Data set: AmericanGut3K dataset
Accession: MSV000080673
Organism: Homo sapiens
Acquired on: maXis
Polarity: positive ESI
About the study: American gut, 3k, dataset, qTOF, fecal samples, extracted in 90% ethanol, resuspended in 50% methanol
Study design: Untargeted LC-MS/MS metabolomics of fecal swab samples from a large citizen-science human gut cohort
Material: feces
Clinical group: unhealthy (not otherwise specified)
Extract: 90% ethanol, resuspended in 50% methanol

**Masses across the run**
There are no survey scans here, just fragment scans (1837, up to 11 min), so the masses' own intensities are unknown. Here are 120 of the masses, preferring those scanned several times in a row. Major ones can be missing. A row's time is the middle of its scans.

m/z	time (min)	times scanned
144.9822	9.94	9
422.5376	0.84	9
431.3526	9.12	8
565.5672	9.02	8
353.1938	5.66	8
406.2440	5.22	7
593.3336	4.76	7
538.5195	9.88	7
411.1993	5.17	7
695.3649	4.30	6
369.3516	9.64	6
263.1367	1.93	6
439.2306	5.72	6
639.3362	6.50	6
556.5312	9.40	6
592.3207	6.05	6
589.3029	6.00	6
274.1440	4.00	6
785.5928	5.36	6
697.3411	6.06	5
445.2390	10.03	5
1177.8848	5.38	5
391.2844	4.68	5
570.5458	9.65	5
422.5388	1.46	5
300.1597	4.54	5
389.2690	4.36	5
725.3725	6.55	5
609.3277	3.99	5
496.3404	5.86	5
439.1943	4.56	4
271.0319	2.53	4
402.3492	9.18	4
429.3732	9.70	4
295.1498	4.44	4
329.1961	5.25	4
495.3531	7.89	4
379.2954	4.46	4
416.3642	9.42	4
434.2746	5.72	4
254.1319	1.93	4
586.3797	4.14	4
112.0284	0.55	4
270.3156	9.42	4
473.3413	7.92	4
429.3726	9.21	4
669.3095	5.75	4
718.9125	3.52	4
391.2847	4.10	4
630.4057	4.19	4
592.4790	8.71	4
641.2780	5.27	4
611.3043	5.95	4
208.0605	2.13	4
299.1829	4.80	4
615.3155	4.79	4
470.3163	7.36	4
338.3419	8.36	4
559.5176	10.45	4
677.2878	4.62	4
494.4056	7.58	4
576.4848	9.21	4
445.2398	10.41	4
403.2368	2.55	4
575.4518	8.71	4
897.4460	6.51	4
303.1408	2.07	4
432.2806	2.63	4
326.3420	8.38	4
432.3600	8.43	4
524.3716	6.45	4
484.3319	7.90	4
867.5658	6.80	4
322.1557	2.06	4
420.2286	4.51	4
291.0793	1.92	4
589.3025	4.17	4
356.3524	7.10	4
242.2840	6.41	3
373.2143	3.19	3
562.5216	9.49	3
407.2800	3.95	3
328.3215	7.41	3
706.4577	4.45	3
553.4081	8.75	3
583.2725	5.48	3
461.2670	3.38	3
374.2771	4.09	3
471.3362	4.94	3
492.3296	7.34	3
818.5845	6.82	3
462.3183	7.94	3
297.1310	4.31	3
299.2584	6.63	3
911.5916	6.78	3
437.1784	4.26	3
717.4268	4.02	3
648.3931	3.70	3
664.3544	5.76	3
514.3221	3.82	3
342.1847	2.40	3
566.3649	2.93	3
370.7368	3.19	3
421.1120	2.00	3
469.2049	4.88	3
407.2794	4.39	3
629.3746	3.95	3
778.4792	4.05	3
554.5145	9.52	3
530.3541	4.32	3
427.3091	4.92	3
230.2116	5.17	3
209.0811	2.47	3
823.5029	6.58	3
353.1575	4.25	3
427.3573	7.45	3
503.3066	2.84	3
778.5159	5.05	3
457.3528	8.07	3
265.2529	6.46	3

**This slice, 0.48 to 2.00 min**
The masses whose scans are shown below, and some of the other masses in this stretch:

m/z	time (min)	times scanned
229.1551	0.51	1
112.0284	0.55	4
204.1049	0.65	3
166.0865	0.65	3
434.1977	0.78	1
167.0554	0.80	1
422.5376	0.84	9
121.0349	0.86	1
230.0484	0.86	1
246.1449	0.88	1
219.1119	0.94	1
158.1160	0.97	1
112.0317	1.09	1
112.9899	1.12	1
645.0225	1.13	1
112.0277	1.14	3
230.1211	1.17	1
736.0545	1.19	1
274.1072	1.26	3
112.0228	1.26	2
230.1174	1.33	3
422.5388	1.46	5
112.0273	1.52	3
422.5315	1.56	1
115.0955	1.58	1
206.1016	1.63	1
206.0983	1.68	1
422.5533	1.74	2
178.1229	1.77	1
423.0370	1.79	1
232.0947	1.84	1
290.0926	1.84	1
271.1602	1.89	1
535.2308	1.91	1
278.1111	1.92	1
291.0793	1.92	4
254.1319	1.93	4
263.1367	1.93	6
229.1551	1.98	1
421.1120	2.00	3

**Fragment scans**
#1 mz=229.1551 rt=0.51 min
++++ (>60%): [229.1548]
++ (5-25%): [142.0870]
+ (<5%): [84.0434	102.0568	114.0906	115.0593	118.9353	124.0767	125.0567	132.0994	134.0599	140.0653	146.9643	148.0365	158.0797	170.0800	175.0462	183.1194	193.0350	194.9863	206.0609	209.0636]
Tentatively Tmap, CC(C(=O)N1CCCC1C(=O)[O-])[N+](C)(C)C (C11H21N2O3, [M]+). A better scan would help confirm this.
Peak formulas, by exact mass: m/z 114.0906 C6H12NO+ | m/z 124.0767 C7H10NO+ | m/z 134.0599 C8H8NO+ | m/z 142.0870 C7H12NO2+ loss of C4H9NO | m/z 229.1548 C11H21N2O3+ (precursor)
Candidates for C11H20N2O3 [M]+, with the chance of each: Tmap, CC(C(=O)N1CCCC1C(=O)[O-])[N+](C)(C)C 63% | not listed 37%

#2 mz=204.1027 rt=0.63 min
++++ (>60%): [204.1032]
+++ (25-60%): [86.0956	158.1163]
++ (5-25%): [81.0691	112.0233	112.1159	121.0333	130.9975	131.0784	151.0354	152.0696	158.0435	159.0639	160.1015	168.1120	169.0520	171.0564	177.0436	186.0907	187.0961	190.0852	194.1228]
Ion formula probably C12H14NO2+. A better scan would help confirm this.

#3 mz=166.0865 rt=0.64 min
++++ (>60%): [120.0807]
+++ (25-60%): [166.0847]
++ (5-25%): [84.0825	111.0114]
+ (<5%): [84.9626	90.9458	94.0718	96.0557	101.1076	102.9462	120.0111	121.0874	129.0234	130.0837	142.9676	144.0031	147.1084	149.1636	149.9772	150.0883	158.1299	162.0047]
Ion formula C9H12NO2+; adduct and structure open.
Peak formulas, by exact mass: m/z 120.0807 C8H10N+ loss of CH2O2 | m/z 166.0847 C9H12NO2+ (precursor)
Candidates for C9H8O2 [M+NH4]+, with the chance of each: Cinnamic acid, O=C(O)C=Cc1ccccc1 29% | not listed 71%

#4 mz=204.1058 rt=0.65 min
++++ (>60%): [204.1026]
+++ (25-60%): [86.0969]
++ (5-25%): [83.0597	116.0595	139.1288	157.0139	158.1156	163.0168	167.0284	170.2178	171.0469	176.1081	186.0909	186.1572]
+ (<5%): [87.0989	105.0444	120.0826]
Small ions: 86.0969 C5H12N+. No formula scored well. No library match.

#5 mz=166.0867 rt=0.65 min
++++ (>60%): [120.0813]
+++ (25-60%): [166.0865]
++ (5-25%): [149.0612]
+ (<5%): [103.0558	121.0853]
Ion formula C9H12NO2+; adduct and structure open. A better scan would help confirm this.
Peak formulas, by exact mass: m/z 120.0813 C8H10N+ loss of CH2O2 | m/z 166.0865 C9H12NO2+ (precursor)
Candidates for C9H8O2 [M+NH4]+, with the chance of each: Cinnamic acid, O=C(O)C=Cc1ccccc1 26% | not listed 74%

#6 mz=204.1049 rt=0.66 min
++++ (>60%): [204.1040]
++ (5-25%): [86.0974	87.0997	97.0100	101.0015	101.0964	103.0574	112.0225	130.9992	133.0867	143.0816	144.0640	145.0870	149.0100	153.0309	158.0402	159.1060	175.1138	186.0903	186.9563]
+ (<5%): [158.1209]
Small ions: 101.0964 C6H13O+. No formula scored well. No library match.

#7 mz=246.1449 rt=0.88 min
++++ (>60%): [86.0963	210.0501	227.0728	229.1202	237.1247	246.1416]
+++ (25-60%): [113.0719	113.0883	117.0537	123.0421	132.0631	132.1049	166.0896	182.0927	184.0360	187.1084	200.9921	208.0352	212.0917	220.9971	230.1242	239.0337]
Ion formula C10H20N3O4+; adduct and structure open. A better scan would help confirm this.

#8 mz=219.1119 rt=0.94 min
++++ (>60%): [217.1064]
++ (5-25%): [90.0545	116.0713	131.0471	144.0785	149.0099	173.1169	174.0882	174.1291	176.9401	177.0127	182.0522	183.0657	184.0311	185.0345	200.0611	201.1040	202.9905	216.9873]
Ion formula probably C12H15N2O2+. A better scan would help confirm this.

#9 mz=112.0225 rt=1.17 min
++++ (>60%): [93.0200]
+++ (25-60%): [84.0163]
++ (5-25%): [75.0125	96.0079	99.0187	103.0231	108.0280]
No formula scored well. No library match.

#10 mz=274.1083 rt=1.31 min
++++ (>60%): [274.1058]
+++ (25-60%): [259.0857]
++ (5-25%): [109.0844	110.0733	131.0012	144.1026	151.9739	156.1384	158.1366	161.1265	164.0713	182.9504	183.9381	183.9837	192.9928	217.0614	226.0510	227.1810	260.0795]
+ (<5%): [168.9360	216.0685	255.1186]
No formula scored well. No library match.

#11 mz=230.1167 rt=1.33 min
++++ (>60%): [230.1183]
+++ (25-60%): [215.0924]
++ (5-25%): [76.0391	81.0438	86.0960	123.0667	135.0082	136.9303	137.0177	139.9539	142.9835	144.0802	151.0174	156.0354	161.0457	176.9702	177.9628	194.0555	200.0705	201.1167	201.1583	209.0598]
Ion formula probably C14H16NO2+. A better scan would help confirm this.

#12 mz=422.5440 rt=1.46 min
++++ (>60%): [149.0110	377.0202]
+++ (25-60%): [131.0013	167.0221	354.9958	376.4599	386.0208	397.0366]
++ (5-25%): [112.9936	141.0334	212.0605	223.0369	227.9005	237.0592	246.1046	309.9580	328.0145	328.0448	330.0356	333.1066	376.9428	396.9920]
No formula scored well. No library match.

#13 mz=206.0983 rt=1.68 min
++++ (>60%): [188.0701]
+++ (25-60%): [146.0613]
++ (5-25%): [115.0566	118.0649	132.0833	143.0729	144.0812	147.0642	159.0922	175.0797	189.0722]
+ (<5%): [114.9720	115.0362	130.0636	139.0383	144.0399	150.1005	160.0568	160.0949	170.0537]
Small ions: 144.0812 C10H10N+, 118.0649 C8H8N+. No formula scored well. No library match.

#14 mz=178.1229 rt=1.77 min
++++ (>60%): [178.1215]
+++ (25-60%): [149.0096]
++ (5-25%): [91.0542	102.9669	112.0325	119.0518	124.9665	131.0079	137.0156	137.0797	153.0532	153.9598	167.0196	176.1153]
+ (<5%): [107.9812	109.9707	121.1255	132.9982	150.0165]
Ion formula C11H16NO+; adduct and structure open. A better scan would help confirm this.

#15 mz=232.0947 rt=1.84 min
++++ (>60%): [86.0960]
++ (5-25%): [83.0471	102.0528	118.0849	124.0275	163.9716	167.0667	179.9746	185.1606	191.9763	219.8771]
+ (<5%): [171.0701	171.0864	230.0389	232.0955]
Likely formula C11H15NO3 ([M+Na]+, ion C11H15NNaO3+). Another ion of the same compound would help confirm this.
Peak formulas, by exact mass: m/z 83.0471 C3H8NaO+ | m/z 86.0960 C5H12N+ | m/z 232.0955 C11H15NNaO3+ (precursor)

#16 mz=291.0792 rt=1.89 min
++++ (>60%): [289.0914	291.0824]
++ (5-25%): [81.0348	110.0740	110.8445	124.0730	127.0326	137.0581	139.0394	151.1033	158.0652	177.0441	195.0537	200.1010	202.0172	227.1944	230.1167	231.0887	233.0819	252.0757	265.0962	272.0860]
Small ions: 139.0394 C7H7O3+. No formula scored well. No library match.

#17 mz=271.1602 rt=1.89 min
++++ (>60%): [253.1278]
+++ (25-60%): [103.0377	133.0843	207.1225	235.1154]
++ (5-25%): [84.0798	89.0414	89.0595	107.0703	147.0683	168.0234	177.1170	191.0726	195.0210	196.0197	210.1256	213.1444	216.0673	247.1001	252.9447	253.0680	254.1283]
No formula scored well. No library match.

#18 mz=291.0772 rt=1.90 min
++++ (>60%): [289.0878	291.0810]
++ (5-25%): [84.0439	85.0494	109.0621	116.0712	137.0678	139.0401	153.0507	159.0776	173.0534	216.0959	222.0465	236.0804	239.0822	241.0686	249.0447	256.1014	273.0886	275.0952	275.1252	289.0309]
Small ions: 116.0712 C5H10NO2+, 84.0439 C4H6NO+. No formula scored well. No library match.

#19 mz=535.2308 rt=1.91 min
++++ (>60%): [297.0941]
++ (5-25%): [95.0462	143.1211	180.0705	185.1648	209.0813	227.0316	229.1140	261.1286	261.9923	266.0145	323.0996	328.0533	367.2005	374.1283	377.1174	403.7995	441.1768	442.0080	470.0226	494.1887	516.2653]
No formula scored well. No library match.

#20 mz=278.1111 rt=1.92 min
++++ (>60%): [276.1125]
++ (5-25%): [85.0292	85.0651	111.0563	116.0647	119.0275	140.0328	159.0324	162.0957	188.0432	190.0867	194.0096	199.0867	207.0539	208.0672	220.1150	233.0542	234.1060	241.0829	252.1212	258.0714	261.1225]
Losses from the precursor: C2H7N to 233.0542. Small ions: 85.0651 C5H9O+. No formula scored well. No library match.

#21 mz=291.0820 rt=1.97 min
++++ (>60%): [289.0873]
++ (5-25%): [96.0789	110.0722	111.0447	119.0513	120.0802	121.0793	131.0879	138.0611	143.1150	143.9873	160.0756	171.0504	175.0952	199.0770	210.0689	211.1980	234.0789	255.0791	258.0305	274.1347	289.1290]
Small ions: 111.0447 C6H7O2+. No formula scored well. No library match.

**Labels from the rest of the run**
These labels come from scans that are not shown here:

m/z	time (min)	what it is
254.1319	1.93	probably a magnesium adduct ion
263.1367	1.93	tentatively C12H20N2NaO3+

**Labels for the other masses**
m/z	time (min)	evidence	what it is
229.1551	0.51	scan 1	tentatively Tmap, C11H21N2O3 [M]+
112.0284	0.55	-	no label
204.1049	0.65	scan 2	tentatively C12H14NO2+
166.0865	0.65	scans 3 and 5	C9H12NO2+
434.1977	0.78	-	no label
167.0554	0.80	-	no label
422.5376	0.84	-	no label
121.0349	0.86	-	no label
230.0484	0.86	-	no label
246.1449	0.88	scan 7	probably C10H20N3O4+
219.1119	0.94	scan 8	tentatively C12H15N2O2+
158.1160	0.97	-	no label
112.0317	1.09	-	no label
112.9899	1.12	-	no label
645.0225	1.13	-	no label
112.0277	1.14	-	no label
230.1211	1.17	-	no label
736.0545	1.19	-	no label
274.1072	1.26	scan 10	no label
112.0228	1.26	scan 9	no label
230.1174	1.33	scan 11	tentatively C14H16NO2+
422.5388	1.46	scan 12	no label
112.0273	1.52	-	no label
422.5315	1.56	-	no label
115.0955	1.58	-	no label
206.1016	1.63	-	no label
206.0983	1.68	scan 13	no label
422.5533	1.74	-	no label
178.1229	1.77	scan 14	probably C11H16NO+
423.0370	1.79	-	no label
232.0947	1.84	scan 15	probably C11H15NO3 [M+Na]+
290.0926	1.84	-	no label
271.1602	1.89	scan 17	no label
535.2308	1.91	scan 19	no label
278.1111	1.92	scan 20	no label
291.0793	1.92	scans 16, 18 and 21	no label
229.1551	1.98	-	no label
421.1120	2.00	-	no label